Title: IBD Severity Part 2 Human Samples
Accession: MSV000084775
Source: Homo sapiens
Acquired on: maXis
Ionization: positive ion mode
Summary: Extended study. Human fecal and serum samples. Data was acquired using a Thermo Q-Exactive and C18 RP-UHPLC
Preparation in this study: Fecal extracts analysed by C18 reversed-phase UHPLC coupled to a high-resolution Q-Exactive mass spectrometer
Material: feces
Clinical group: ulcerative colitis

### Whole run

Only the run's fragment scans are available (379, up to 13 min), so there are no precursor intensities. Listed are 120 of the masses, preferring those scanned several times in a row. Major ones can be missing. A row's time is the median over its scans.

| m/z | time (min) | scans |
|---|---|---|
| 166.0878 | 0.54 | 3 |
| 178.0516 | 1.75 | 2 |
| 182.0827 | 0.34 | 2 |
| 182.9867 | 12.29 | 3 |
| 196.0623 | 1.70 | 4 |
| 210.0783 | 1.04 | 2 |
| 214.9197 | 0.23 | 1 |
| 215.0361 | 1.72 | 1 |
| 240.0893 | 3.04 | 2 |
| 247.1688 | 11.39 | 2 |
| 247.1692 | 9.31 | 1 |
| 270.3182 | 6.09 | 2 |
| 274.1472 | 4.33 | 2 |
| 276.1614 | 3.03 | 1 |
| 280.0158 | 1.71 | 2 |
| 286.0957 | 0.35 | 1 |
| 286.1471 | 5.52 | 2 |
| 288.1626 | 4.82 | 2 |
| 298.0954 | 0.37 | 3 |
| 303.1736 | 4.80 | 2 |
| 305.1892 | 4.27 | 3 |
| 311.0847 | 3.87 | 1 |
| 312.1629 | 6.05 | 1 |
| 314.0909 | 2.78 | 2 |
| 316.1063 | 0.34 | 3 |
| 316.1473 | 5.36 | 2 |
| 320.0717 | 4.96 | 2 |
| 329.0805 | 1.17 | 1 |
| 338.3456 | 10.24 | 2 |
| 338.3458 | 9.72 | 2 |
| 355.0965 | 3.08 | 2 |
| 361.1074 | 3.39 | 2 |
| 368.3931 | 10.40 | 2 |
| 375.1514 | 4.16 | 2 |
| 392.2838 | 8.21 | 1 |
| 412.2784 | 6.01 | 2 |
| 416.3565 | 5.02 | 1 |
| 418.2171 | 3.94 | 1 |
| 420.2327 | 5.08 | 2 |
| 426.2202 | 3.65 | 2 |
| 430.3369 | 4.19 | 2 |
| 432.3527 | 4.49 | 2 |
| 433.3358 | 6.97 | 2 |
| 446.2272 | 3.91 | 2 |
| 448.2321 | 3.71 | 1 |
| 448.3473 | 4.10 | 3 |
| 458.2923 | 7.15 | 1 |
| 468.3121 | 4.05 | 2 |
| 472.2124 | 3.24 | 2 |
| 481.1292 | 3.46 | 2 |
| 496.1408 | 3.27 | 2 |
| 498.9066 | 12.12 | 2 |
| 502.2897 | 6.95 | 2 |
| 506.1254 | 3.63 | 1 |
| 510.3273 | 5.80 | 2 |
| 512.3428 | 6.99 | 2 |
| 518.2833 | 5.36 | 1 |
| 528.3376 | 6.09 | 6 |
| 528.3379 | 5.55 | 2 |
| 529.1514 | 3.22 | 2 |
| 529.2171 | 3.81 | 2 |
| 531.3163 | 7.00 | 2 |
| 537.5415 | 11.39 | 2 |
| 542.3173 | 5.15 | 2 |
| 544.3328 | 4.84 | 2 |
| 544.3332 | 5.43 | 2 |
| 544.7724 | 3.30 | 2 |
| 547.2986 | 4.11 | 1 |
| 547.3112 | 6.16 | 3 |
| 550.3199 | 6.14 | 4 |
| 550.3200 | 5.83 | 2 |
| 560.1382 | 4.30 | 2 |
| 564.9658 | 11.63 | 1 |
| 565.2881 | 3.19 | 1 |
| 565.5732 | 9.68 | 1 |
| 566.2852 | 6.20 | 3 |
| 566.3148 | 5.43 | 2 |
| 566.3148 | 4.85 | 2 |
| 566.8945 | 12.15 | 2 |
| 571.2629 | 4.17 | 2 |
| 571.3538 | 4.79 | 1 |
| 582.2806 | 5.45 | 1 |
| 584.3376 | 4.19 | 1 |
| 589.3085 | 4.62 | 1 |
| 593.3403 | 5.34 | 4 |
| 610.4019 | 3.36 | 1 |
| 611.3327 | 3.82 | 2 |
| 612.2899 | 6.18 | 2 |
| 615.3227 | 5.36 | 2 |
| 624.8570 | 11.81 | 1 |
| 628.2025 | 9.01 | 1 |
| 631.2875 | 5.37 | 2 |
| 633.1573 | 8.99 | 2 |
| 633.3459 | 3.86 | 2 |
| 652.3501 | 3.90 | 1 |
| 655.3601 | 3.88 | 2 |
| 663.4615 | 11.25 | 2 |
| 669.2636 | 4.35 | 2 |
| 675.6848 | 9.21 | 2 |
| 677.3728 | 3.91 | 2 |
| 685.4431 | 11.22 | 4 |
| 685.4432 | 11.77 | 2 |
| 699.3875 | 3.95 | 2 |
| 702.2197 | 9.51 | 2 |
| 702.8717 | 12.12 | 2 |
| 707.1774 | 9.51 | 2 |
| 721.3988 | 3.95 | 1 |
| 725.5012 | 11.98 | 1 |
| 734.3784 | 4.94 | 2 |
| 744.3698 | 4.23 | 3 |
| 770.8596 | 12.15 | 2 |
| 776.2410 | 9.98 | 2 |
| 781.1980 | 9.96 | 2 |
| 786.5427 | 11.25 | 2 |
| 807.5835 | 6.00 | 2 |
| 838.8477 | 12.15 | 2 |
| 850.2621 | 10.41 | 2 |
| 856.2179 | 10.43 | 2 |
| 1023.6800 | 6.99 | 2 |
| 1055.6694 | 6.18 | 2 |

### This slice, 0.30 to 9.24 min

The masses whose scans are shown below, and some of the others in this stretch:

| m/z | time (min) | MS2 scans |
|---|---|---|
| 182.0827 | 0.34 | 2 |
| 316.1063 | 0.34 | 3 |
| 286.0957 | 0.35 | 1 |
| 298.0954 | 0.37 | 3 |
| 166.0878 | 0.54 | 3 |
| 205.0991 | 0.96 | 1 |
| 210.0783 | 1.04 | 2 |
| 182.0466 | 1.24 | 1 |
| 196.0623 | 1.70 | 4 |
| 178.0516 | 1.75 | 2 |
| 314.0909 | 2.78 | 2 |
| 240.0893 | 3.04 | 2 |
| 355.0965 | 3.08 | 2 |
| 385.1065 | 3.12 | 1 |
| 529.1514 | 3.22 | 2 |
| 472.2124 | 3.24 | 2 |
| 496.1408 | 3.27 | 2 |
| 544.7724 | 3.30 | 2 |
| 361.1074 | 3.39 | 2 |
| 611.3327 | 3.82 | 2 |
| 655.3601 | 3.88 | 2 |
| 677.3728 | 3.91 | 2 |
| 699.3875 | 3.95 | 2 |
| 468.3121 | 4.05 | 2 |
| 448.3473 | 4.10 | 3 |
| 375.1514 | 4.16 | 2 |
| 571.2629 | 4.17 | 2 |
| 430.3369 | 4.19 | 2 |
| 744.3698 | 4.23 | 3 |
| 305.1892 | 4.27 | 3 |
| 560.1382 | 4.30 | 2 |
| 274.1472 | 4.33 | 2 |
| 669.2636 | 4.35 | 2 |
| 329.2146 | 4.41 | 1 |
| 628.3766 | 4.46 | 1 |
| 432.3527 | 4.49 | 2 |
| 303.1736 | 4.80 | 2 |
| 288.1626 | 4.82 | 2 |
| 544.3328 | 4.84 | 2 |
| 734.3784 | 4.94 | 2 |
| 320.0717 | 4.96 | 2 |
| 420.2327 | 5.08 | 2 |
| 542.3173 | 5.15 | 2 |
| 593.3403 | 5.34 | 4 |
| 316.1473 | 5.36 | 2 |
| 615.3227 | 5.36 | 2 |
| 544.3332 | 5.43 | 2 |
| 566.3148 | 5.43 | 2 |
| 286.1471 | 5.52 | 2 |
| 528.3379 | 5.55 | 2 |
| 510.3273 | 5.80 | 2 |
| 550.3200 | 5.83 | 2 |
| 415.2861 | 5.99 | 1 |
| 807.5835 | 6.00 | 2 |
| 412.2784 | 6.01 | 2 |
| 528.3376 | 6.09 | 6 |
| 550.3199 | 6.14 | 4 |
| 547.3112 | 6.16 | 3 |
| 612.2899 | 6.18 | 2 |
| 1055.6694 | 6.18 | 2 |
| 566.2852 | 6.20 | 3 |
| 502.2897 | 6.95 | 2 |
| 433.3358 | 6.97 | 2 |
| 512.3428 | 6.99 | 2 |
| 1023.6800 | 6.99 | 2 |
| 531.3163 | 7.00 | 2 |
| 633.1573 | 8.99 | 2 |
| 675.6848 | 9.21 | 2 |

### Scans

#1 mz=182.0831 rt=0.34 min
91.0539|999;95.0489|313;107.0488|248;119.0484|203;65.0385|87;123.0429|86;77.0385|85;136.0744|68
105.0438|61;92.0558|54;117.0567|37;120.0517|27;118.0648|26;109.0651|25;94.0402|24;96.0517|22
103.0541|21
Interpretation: Composition C9H12NO3+; not identified further. Estimated probability 1.00. Class: Carboxylic acids and derivatives.
Assigned peaks:
65.0385 = C5H5+ loss of C4H7NO3
77.0385 = C6H5+ loss of C3H7NO3
91.0539 = C7H7+ loss of C2H5NO3
95.0489 = C6H7O+ loss of C3H5NO2
107.0488 = C7H7O+ loss of C2H5NO2
119.0484 = C8H7O+ loss of CH5NO2
123.0429 = C7H7O2+ loss of C2H5NO
136.0744 = C8H10NO+ loss of CH2O2

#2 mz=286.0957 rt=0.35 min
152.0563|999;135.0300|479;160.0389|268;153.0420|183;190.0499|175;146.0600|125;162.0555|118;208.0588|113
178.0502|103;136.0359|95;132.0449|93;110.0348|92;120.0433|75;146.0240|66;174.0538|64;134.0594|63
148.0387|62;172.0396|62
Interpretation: Best ion formula, uncertain: C12H16NO7+. This scan alone may not settle the call. Estimated probability 0.61.
Assigned peaks:
120.0433 = C7H6NO+ loss of C5H10O6
132.0449 = C8H6NO+ loss of C4H10O6
134.0594 = C8H8NO+ loss of C4H8O6
146.0600 = C9H8NO+ loss of C3H8O6
148.0387 = C8H6NO2+ loss of C4H10O5
152.0563 = C4H10NO5+ loss of C8H6O2
160.0389 = C9H6NO2+
162.0555 = C9H8NO2+ loss of C3H8O5
172.0396 = C10H6NO2+
174.0538 = C10H8NO2+
178.0502 = C9H8NO3+ loss of C3H8O4
190.0499 = C10H8NO3+
208.0588 = C10H10NO4+ loss of C2H6O3

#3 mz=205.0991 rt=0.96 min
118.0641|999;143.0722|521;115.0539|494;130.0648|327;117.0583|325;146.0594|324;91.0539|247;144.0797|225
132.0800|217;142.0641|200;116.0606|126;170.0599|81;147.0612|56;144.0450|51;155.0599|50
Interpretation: Ion C11H13N2O2+, likely [M+H]+ of C11H12N2O2; structure open. Estimated probability 0.86.
Ranked candidates for C11H12N2O2 [M+H]+:
Tryptophan, NC(Cc1c[nH]c2ccccc12)C(=O)O (16%)
not listed (84%)
Assigned peaks:
91.0539 = C7H7+ loss of C4H6N2O2
115.0539 = C9H7+ loss of C2H6N2O2
118.0641 = C8H8N+ loss of C3H5NO2
130.0648 = C9H8N+ loss of C2H5NO2
132.0800 = C9H10N+ loss of C2H3NO2
142.0641 = C10H8N+ loss of CH5NO2
144.0450 = C9H6NO+ loss of C2H7NO
144.0797 = C10H10N+ loss of CH3NO2
146.0594 = C9H8NO+ loss of C2H5NO
155.0599 = C10H7N2+
170.0599 = C11H8NO+ loss of H2O + NH3

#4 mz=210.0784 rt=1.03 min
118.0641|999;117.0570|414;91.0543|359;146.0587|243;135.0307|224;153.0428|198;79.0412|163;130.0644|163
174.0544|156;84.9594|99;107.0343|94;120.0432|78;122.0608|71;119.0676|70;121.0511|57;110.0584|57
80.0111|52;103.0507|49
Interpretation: Ion C10H12NO4+, likely [M+H]+ of C10H11NO4; structure open. Estimated probability 0.91.
Assigned peaks:
80.0111 = C4H2NO+ loss of C6H10O3
91.0543 = C7H7+ loss of C3H5NO4
107.0343 = C3H7O4+ loss of C7H5N
110.0584 = C6H8NO+ loss of C4H4O3
118.0641 = C8H8N+ loss of C2H4O4
120.0432 = C7H6NO+ loss of C3H6O3
122.0608 = C7H8NO+ loss of C3H4O3
130.0644 = C9H8N+ loss of CH4O4
146.0587 = C9H8NO+ loss of CH2O2 + H2O
174.0544 = C10H8NO2+ loss of 2 H2O

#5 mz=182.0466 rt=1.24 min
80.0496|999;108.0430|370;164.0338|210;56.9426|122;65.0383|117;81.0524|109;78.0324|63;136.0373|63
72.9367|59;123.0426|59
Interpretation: Ion C8H8NO4+, likely [M+H]+ of C8H7NO4; structure open. Estimated probability 0.87.
Assigned peaks:
65.0383 = C5H5+ loss of C3H3NO4
78.0324 = C5H4N+ loss of C3H4O4
80.0496 = C5H6N+ loss of C3H2O4
108.0430 = C6H6NO+ loss of C2H2O3
123.0426 = C7H7O2+ loss of CHNO2
136.0373 = C7H6NO2+ loss of CH2O2
164.0338 = C8H6NO3+ loss of H2O

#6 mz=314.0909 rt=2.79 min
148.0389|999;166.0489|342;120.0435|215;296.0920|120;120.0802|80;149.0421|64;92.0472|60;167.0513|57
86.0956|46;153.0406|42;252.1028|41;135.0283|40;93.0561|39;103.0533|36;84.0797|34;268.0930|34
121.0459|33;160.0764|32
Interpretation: Ion C13H16NO8+, likely [M+H]+ of C13H15NO8; structure open. Estimated probability 0.96.
Assigned peaks:
86.0956 = C5H12N+
92.0472 = C6H6N+
120.0435 = C7H6NO+ loss of C6H10O7
120.0802 = C8H10N+ loss of C5H6O8
135.0283 = C4H7O5+ loss of C9H9NO3
148.0389 = C8H6NO2+ loss of C5H10O6
166.0489 = C8H8NO3+ loss of C5H8O5

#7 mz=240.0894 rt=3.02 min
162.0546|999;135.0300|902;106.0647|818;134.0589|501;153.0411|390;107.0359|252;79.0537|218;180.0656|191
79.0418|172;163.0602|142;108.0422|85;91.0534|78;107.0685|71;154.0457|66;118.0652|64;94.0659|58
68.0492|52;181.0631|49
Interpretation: Best ion formula, uncertain: C11H14NO5+. This scan alone may not settle the call. Estimated probability 0.67.
Assigned peaks:
68.0492 = C4H6N+ loss of C7H8O5
79.0537 = C6H7+ loss of C5H7NO5
91.0534 = C7H7+ loss of C4H7NO5
94.0659 = C6H8N+ loss of C5H6O5
106.0647 = C7H8N+ loss of C4H6O5
118.0652 = C8H8N+ loss of C3H6O5
134.0589 = C8H8NO+ loss of C3H6O4
162.0546 = C9H8NO2+ loss of C2H6O3
180.0656 = C9H10NO3+ loss of C2H4O2

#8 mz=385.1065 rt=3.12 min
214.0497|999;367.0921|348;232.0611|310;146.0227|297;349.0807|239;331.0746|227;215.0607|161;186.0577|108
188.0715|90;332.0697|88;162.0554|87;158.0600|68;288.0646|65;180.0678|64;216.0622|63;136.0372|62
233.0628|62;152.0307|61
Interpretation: Best ion formula, uncertain: C19H17N2O7+. Estimated probability 0.70.
Assigned peaks:
136.0372 = C7H6NO2+
158.0600 = C10H8NO+
162.0554 = C9H8NO2+
188.0715 = C11H10NO2+ loss of C8H7NO5
214.0497 = C12H8NO3+ loss of C7H9NO4
232.0611 = C12H10NO4+ loss of C7H7NO3
288.0646 = C18H10NO3+
349.0807 = C19H13N2O5+ loss of 2 H2O
367.0921 = C19H15N2O6+ loss of H2O

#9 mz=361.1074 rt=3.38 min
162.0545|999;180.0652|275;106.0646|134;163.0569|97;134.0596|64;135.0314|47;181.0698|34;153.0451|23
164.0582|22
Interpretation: Ion C17H17N2O7+, likely [M+H]+ of C17H16N2O7; structure open. Estimated probability 0.91.
Assigned peaks:
106.0646 = C7H8N+
134.0596 = C8H8NO+
162.0545 = C9H8NO2+ loss of C8H9NO5
180.0652 = C9H10NO3+ loss of C8H7NO4

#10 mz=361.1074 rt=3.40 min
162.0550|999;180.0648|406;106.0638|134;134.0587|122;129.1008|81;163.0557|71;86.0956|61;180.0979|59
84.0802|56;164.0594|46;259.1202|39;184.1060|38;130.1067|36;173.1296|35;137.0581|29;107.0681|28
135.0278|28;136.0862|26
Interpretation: Ion C17H17N2O7+, likely [M+H]+ of C17H16N2O7; structure open. Estimated probability 0.88.
Assigned peaks:
84.0802 = C5H10N+
106.0638 = C7H8N+
134.0587 = C8H8NO+
162.0550 = C9H8NO2+ loss of C8H9NO5
180.0648 = C9H10NO3+ loss of C8H7NO4

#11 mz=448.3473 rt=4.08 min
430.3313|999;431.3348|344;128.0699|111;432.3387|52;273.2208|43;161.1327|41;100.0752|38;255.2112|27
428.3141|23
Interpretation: Composition C27H46NO4+; not identified further. Estimated probability 1.00.
Assigned peaks:
128.0699 = C6H10NO2+
161.1327 = C12H17+
273.2208 = C19H29O+ loss of C8H17NO3
430.3313 = C27H44NO3+ loss of H2O

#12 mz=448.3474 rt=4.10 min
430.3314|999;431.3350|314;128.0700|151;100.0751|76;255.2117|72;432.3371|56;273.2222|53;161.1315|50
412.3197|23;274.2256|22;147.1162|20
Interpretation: Composition C27H46NO4+; not identified further. Estimated probability 1.00. Class: Steroids and steroid derivatives.
Assigned peaks:
100.0751 = C5H10NO+
128.0700 = C6H10NO2+
161.1315 = C12H17+
255.2117 = C19H27+ loss of C8H19NO4
273.2222 = C19H29O+ loss of C8H17NO3
430.3314 = C27H44NO3+ loss of H2O

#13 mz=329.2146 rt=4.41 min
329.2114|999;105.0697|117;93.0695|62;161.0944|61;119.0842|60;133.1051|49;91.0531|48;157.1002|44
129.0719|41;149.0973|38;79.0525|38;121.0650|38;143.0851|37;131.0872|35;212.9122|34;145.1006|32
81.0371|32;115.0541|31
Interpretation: Best ion formula, uncertain: C21H29O3+. Estimated probability 0.56.
Ranked candidates for C21H28O3 [M+H]+:
C#CC1(O)CCC2C3C(=O)CC4=CC(O)CCC4(C)C3CCC21C (8%)
Pyrethrin I, C=CC=CCC1=C(C)C(OC(=O)C2C(C=C(C)C)C2(C)C)CC1=O (8%)
C#CC1(O)CCC2C3CCC45OC4C(=O)CCC5C3CCC21CC (5%)
C#CC1(O)CCC2C3C(O)C=C4CC(=O)CCC4(C)C3CCC21C (4%)
C#CC1(O)CCC2C3CC(O)C4=CC(=O)CCC4C3CCC21CC (3%)
not listed (72%)
Assigned peaks:
79.0525 = C6H7+
91.0531 = C7H7+
93.0695 = C7H9+
105.0697 = C8H9+
115.0541 = C9H7+
119.0842 = C9H11+
121.0650 = C8H9O+
143.0851 = C11H11+ loss of C10H18O3
145.1006 = C11H13+ loss of C10H16O3
157.1002 = C12H13+ loss of C9H16O3
161.0944 = C11H13O+ loss of C10H16O2
329.2114 = precursor

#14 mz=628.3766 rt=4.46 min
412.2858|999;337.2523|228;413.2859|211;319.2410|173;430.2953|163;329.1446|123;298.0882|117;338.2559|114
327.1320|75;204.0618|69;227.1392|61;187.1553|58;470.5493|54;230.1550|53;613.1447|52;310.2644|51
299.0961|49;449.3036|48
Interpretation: Ion C32H54NO11+, likely [M+H]+ of C32H53NO11; structure open. Estimated probability 0.86. Class: Steroids and steroid derivatives. This scan alone may not settle the call.
Ranked candidates for C32H53NO11 [M+H]+:
CC(CCC(=O)NCC(=O)O)C1CCC2C3C(O)CC4CC(OC5OC(CO)C(O)C(O)C5O)CCC4(C)C3CC(O)C12C (in silico) (14%)
not listed (86%)
Assigned peaks:
227.1392 = C16H19O+
230.1550 = C15H20NO+
299.0961 = C10H19O10+
319.2410 = C24H31+
329.1446 = C12H25O10+
337.2523 = C24H33O+
338.2559 = C16H36NO6+
412.2858 = C19H42NO8+
413.2859 = C23H41O6+
430.2953 = C26H40NO4+ loss of C6H14O7

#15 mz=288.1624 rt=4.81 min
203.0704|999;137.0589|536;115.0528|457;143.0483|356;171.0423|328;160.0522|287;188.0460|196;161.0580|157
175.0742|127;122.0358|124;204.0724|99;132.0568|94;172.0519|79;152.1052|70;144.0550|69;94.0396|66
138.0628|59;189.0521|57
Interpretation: Composition C17H22NO3+; not identified further. Estimated probability 1.00. Class: Phenols.
Assigned peaks:
115.0528 = C9H7+ loss of C8H15NO3
137.0589 = C8H9O2+ loss of C9H13NO
143.0483 = C10H7O+ loss of C7H15NO2
152.1052 = C9H14NO+ loss of C8H8O2
161.0580 = C10H9O2+ loss of C7H13NO
171.0423 = C11H7O2+ loss of C6H15NO
175.0742 = C11H11O2+ loss of C6H11NO
203.0704 = C12H11O3+ loss of C5H11N

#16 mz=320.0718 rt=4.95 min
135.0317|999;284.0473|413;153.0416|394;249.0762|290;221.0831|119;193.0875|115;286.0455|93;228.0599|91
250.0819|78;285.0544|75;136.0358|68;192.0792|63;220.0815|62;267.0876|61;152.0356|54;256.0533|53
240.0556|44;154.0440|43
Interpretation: Ion C16H15ClNO4+, likely [M+H]+ of C16H14ClNO4; structure open. Estimated probability 0.91.
Assigned peaks:
192.0792 = C14H10N+ loss of C2H5ClO4
240.0556 = C15H11ClN+ loss of CH4O4
256.0533 = C15H11ClNO+ loss of CH2O2 + H2O
284.0473 = C16H11ClNO2+ loss of 2 H2O

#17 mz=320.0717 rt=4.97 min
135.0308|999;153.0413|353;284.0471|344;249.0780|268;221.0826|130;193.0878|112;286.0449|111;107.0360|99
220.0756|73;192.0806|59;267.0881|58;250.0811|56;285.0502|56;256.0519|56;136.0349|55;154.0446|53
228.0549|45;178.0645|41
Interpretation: Probably not a sample metabolite as such: calcium adduct ion, CaC13H18N3O2S+. Estimated probability 0.50.

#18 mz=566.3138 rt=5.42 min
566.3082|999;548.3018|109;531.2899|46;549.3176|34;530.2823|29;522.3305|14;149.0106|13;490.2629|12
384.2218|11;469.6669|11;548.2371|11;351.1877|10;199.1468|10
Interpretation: Ion C31H45NNaO7+, likely [M+Na]+ of C31H45NO7; structure open. This ion alone may not settle the call. Estimated probability 0.92.
Assigned peaks:
351.1877 = C21H28NaO3+
548.3018 = C31H43NNaO6+ loss of H2O
566.3082 = precursor

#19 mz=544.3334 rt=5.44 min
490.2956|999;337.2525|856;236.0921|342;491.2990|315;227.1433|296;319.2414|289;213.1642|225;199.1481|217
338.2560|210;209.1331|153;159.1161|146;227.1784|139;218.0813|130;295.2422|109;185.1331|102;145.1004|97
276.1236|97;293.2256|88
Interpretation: Appears at about the same time as scan 18, and together they fit one molecule, C31H45NO7, as [M+Na]+ there and [M+H]+ here. That would make the ion C31H46NO7+.
Ranked candidates for C31H45NO7 [M+H]+:
CC(CCC(=O)Nc1ccc(O)c(C(=O)O)c1)C1CCC2C3C(O)CC4CC(O)CCC4(C)C3CC(O)C12C (in silico) (19%)
not listed (81%)
Assigned peaks:
145.1004 = C11H13+
159.1161 = C12H15+
185.1331 = C14H17+
199.1481 = C15H19+
209.1331 = C16H17+
213.1642 = C16H21+
218.0813 = C12H12NO3+
227.1433 = C16H19O+
227.1784 = C17H23+
236.0921 = C12H14NO4+
276.1236 = C15H18NO4+
293.2256 = C22H29+
295.2422 = C22H31+
319.2414 = C24H31+
337.2525 = C24H33O+
490.2956 = C31H40NO4+ loss of 3 H2O

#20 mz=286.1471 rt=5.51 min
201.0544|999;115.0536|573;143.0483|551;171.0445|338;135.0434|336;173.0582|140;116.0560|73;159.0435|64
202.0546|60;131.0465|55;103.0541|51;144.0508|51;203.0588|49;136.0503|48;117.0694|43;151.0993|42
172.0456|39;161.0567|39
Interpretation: Composition C17H20NO3+; not identified further. Estimated probability 1.00.
Assigned peaks:
103.0541 = C8H7+ loss of C9H13NO3
115.0536 = C9H7+ loss of C8H13NO3
117.0694 = C9H9+ loss of C8H11NO3
135.0434 = C8H7O2+ loss of C9H13NO
143.0483 = C10H7O+ loss of C7H13NO2
159.0435 = C10H7O2+ loss of C7H13NO
171.0445 = C11H7O2+ loss of C6H13NO
173.0582 = C11H9O2+ loss of C6H11NO
201.0544 = C12H9O3+ loss of C5H11N

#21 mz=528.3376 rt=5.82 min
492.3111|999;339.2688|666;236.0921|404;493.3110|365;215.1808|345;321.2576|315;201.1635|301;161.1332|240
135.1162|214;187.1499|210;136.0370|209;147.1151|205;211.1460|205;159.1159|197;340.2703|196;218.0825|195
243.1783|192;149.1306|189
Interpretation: Ion C31H46NO6+, likely [M+H]+ of C31H45NO6; structure open. Estimated probability 0.95.
Ranked candidates for C31H45NO6 [M+H]+:
CC(CCC(=O)Nc1ccc(O)c(C(=O)O)c1)C1CCC2C3CCC4CC(O)CCC4(C)C3CC(O)C12C (in silico) (18%)
CC(CCC(=O)Nc1ccc(O)c(C(=O)O)c1)C1CCC2C3C(O)CC4CC(O)CCC4(C)C3CCC12C (6%)
not listed (76%)
Assigned peaks:
135.1162 = C10H15+
136.0370 = C7H6NO2+
147.1151 = C11H15+
149.1306 = C11H17+
159.1159 = C12H15+
161.1332 = C12H17+
201.1635 = C15H21+
211.1460 = C16H19+
215.1808 = C16H23+
218.0825 = C12H12NO3+
236.0921 = C12H14NO4+
321.2576 = C24H33+
339.2688 = C24H35O+ loss of C7H11NO5
492.3111 = C31H42NO4+ loss of 2 H2O

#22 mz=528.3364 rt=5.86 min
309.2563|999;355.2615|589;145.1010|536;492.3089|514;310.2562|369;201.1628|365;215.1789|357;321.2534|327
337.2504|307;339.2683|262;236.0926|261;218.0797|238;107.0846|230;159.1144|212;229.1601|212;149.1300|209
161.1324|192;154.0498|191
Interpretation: Ion C31H46NO6+, likely [M+H]+ of C31H45NO6; structure open. Estimated probability 0.90. Class: Steroids and steroid derivatives.
Ranked candidates for C31H45NO6 [M+H]+:
CC(CCC(=O)Nc1ccc(O)c(C(=O)O)c1)C1CCC2C3CCC4CC(O)CCC4(C)C3CC(O)C12C (in silico) (15%)
CC(CCC(=O)Nc1ccc(O)c(C(=O)O)c1)C1CCC2C3C(O)CC4CC(O)CCC4(C)C3CCC12C (6%)
not listed (79%)
Assigned peaks:
107.0846 = C8H11+
145.1010 = C11H13+
149.1300 = C11H17+
154.0498 = C7H8NO3+
159.1144 = C12H15+
161.1324 = C12H17+
201.1628 = C15H21+
215.1789 = C16H23+
218.0797 = C12H12NO3+
229.1601 = C16H21O+
236.0926 = C12H14NO4+
309.2563 = C23H33+
321.2534 = C24H33+
337.2504 = C24H33O+ loss of C7H13NO5
339.2683 = C24H35O+ loss of C7H11NO5
355.2615 = C24H35O2+ loss of C7H11NO4
492.3089 = C31H42NO4+ loss of 2 H2O

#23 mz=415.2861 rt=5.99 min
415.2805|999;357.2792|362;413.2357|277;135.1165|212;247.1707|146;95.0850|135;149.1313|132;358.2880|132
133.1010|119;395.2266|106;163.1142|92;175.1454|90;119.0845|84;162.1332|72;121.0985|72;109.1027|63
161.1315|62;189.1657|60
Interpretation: [M+Na]+ of C24H40O4; probably ChenoDeoxyCholic acid, CC(CCC(=O)O)C1CCC2C3C(O)CC4CC(O)CCC4(C)C3CCC12C or a near isomer. Estimated probability 0.89.
Assigned peaks:
95.0850 = C7H11+
119.0845 = C9H11+
133.1010 = C10H13+
135.1165 = C10H15+
149.1313 = C11H17+
161.1315 = C12H17+
247.1707 = C16H23O2+ loss of C8H17NaO2
357.2792 = C24H37O2+
415.2805 = precursor

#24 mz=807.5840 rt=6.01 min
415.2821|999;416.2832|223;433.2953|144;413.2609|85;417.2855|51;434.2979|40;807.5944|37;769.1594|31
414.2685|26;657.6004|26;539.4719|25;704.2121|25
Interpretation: Appears at about the same time as scan 23, and the two masses fit one molecule, C24H40O4, as [M+Na]+ there and [2M+Na]+ here. So this ion is probably C48H80NaO8+.
Ranked candidates for C24H40O4 [2M+Na]+:
Deoxycholic acid, CC(CCC(=O)O)C1CCC2C3CCC4CC(O)CCC4(C)C3CC(O)C12C (16%)
ChenoDeoxyCholic acid, CC(CCC(=O)O)C1CCC2C3C(O)CC4CC(O)CCC4(C)C3CCC12C (11%)
Hyodeoxycholic acid, CC(CCC(=O)O)C1CCC2C3CC(O)C4CC(O)CCC4(C)C3CCC12C (7%)
CC(CCC(=O)O)C1CCC2C3CCC4CC(O)CCC4(C)C3C(O)CC12C (4%)
not listed (62%)
Assigned peaks:
413.2609 = C24H38NaO4+

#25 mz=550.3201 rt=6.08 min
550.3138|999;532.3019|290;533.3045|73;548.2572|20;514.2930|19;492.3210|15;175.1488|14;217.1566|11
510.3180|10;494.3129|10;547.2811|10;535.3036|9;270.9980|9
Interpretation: This mass peaks at the same time as that of scan 21, and together they fit one molecule, C31H45NO6, as [M+H]+ there and [M+Na]+ here. That would make the ion C31H45NNaO6+.
Ranked candidates for C31H45NO6 [M+Na]+:
CC(CCC(=O)Nc1ccc(O)c(C(=O)O)c1)C1CCC2C3CCC4CC(O)CCC4(C)C3CC(O)C12C (in silico) (14%)
CC(CCC(=O)Nc1ccc(O)c(C(=O)O)c1)C1CCC2C3C(O)CC4CC(O)CCC4(C)C3CCC12C (10%)
not listed (76%)
Assigned peaks:
175.1488 = C13H19+
532.3019 = C31H43NNaO5+ loss of H2O
550.3138 = precursor

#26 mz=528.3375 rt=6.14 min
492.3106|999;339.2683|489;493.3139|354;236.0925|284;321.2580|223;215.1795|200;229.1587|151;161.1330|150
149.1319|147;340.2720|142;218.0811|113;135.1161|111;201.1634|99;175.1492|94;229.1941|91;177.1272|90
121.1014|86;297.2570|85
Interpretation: Ion C31H46NO6+, likely [M+H]+ of C31H45NO6; structure open. Estimated probability 0.98.
Ranked candidates for C31H45NO6 [M+H]+:
CC(CCC(=O)Nc1ccc(O)c(C(=O)O)c1)C1CCC2C3CCC4CC(O)CCC4(C)C3CC(O)C12C (in silico) (18%)
CC(CCC(=O)Nc1ccc(O)c(C(=O)O)c1)C1CCC2C3C(O)CC4CC(O)CCC4(C)C3CCC12C (6%)
not listed (76%)
Assigned peaks:
121.1014 = C9H13+
135.1161 = C10H15+
149.1319 = C11H17+
161.1330 = C12H17+
175.1492 = C13H19+
177.1272 = C12H17O+
201.1634 = C15H21+
215.1795 = C16H23+
218.0811 = C12H12NO3+
229.1587 = C16H21O+
229.1941 = C17H25+
236.0925 = C12H14NO4+
297.2570 = C22H33+
339.2683 = C24H35O+ loss of C7H11NO5
492.3106 = C31H42NO4+ loss of 2 H2O

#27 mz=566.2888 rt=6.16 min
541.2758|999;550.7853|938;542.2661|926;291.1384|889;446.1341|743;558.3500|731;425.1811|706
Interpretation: Best ion formula, uncertain: C31H45KNO6+. This ion alone may not settle the call.

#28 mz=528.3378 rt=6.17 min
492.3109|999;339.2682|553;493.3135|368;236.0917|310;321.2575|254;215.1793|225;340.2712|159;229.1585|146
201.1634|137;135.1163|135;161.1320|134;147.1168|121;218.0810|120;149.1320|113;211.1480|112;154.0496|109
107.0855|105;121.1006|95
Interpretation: Ion C31H46NO6+, likely [M+H]+ of C31H45NO6; structure open. Estimated probability 0.98. Class: Steroids and steroid derivatives.
Ranked candidates for C31H45NO6 [M+H]+:
CC(CCC(=O)Nc1ccc(O)c(C(=O)O)c1)C1CCC2C3CCC4CC(O)CCC4(C)C3CC(O)C12C (in silico) (18%)
CC(CCC(=O)Nc1ccc(O)c(C(=O)O)c1)C1CCC2C3C(O)CC4CC(O)CCC4(C)C3CCC12C (6%)
not listed (76%)
Assigned peaks:
107.0855 = C8H11+
121.1006 = C9H13+
135.1163 = C10H15+
147.1168 = C11H15+
149.1320 = C11H17+
154.0496 = C7H8NO3+
161.1320 = C12H17+
201.1634 = C15H21+
211.1480 = C16H19+
215.1793 = C16H23+
218.0810 = C12H12NO3+
229.1585 = C16H21O+
236.0917 = C12H14NO4+
321.2575 = C24H33+
339.2682 = C24H35O+ loss of C7H11NO5
492.3109 = C31H42NO4+ loss of 2 H2O

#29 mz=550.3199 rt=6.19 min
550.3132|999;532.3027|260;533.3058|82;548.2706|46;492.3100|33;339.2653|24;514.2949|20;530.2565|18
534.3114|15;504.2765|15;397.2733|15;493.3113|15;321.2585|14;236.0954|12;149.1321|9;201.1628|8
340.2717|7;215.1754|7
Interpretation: This mass peaks at the same time as that of scan 21, and the two masses fit one molecule, C31H45NO6, as [M+H]+ there and [M+Na]+ here. The ion is then C31H45NNaO6+.
Ranked candidates for C31H45NO6 [M+Na]+:
CC(CCC(=O)Nc1ccc(O)c(C(=O)O)c1)C1CCC2C3CCC4CC(O)CCC4(C)C3CC(O)C12C (in silico) (15%)
CC(CCC(=O)Nc1ccc(O)c(C(=O)O)c1)C1CCC2C3C(O)CC4CC(O)CCC4(C)C3CCC12C (5%)
not listed (80%)
Assigned peaks:
532.3027 = C31H43NNaO5+ loss of H2O
550.3132 = precursor

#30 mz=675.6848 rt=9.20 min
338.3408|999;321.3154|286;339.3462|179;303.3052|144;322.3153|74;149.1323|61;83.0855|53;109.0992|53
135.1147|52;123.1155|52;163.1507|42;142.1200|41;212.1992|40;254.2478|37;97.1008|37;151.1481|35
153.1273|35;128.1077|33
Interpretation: Composition C44H87N2O2+; not identified further. Estimated probability 1.00.
Assigned peaks:
83.0855 = C6H11+
109.0992 = C8H13+
123.1155 = C9H15+
135.1147 = C10H15+
142.1200 = C8H16NO+
149.1323 = C11H17+
212.1992 = C13H26NO+
303.3052 = C22H39+
321.3154 = C22H41O+
338.3408 = C22H44NO+

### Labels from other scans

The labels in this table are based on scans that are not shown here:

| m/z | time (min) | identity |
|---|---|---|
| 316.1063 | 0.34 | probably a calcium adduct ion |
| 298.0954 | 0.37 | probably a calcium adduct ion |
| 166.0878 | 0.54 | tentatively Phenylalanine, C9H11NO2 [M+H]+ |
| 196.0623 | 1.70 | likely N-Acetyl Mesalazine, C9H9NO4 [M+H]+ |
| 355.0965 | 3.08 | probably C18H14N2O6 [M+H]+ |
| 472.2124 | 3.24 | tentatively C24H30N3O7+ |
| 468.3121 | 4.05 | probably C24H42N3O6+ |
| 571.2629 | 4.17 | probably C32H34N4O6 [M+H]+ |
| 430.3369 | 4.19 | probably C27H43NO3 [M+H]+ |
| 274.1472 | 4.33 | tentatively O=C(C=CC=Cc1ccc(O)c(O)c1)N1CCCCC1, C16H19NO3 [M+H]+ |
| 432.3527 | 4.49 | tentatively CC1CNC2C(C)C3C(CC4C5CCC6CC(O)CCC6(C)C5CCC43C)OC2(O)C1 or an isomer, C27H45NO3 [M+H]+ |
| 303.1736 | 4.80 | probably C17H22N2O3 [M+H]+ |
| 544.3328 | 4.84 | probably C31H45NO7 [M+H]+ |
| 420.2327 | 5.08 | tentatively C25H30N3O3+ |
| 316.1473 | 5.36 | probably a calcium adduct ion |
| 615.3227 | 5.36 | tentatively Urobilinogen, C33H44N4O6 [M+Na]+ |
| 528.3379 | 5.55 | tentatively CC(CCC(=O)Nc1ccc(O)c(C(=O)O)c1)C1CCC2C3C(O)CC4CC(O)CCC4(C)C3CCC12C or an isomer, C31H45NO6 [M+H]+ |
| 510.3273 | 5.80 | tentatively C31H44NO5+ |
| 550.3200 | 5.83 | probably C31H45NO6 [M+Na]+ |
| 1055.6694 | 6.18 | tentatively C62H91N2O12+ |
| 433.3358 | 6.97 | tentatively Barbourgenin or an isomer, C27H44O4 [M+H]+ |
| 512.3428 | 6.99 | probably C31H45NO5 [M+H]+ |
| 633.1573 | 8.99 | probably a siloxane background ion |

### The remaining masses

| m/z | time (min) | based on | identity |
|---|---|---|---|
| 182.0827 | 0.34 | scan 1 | C9H12NO3+ |
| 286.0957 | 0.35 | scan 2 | tentatively C12H16NO7+ |
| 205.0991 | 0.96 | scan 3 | probably C11H12N2O2 [M+H]+ |
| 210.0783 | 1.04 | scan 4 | probably C10H11NO4 [M+H]+ |
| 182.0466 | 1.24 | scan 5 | probably C8H7NO4 [M+H]+ |
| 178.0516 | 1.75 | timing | probably [M+H-H2O]+ of the molecule that gives 196.0623 (likely N-Acetyl Mesalazine) |
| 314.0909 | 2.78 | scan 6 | probably C13H15NO8 [M+H]+ |
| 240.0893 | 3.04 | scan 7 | tentatively C11H14NO5+ |
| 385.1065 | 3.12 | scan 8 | tentatively C19H17N2O7+ |
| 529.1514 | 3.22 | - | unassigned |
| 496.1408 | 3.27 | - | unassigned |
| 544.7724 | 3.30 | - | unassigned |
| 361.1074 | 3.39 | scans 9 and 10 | probably C17H16N2O7 [M+H]+ |
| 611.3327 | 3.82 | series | probably an ethoxylated polymer, one of a series with steps of C2H4O |
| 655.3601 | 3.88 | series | probably an ethoxylated polymer, one of a series with steps of C2H4O |
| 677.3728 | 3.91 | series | probably an ethoxylated polymer, one of a series with steps of C2H4O |
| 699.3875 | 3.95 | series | probably an ethoxylated polymer, one of a series with steps of C2H4O |
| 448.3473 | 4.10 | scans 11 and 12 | C27H46NO4+ |
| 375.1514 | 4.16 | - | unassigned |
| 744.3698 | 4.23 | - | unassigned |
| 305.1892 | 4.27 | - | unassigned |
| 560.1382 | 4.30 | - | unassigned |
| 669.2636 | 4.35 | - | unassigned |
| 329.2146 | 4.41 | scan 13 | tentatively C21H29O3+ |
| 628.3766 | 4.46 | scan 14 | probably C32H53NO11 [M+H]+ |
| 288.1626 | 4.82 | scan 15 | C17H22NO3+ |
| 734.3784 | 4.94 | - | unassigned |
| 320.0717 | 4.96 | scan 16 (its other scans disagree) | probably C16H14ClNO4 [M+H]+ |
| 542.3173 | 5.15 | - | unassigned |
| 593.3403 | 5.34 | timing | probably [M+H]+ of the molecule that gives 615.3227 (tentatively Urobilinogen) |
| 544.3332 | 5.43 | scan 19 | probably C31H45NO7 [M+H]+ |
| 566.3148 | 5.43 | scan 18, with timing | probably [M+Na]+ of the molecule that gives 544.3332 (C31H45NO7) |
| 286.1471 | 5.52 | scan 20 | C17H20NO3+ |
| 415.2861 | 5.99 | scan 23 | likely ChenoDeoxyCholic acid or an isomer, C24H40O4 [M+Na]+ |
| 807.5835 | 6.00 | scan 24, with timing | probably [2M+Na]+ of the molecule that gives 415.2861 (likely ChenoDeoxyCholic acid or an isomer) |
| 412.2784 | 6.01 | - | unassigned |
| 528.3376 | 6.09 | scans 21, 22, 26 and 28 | probably C31H45NO6 [M+H]+ |
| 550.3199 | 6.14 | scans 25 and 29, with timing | probably [M+Na]+ of the molecule that gives 528.3376 (C31H45NO6) |
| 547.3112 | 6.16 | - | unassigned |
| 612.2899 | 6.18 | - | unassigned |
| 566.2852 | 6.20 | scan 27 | tentatively C31H45KNO6+ |
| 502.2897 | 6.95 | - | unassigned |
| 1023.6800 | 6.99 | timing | probably [2M+H]+ of the molecule that gives 512.3428 (C31H45NO5) |
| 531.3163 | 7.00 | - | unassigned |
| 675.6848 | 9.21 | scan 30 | C44H87N2O2+ |

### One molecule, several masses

- At 1.70 min, 2 masses probably come from one molecule, likely N-Acetyl Mesalazine (C9H9NO4): 196.0623 [M+H]+ and 178.0516 [M+H-H2O]+.
- At 5.36 min, 2 masses probably come from one molecule, tentatively Urobilinogen (C33H44N4O6): 615.3227 [M+Na]+ and 593.3403 [M+H]+.
- At 5.43 min, 2 masses probably come from one molecule, C31H45NO7: 544.3332 [M+H]+ and 566.3148 [M+Na]+.
- At 5.99 min, 2 masses probably come from one molecule, likely ChenoDeoxyCholic acid or an isomer (C24H40O4): 415.2861 [M+Na]+ and 807.5835 [2M+Na]+.
- At 6.09 min, 2 masses probably come from one molecule, C31H45NO6: 528.3376 [M+H]+ and 550.3199 [M+Na]+.
- At 6.99 min, 2 masses probably come from one molecule, C31H45NO5: 512.3428 [M+H]+ and 1023.6800 [2M+H]+.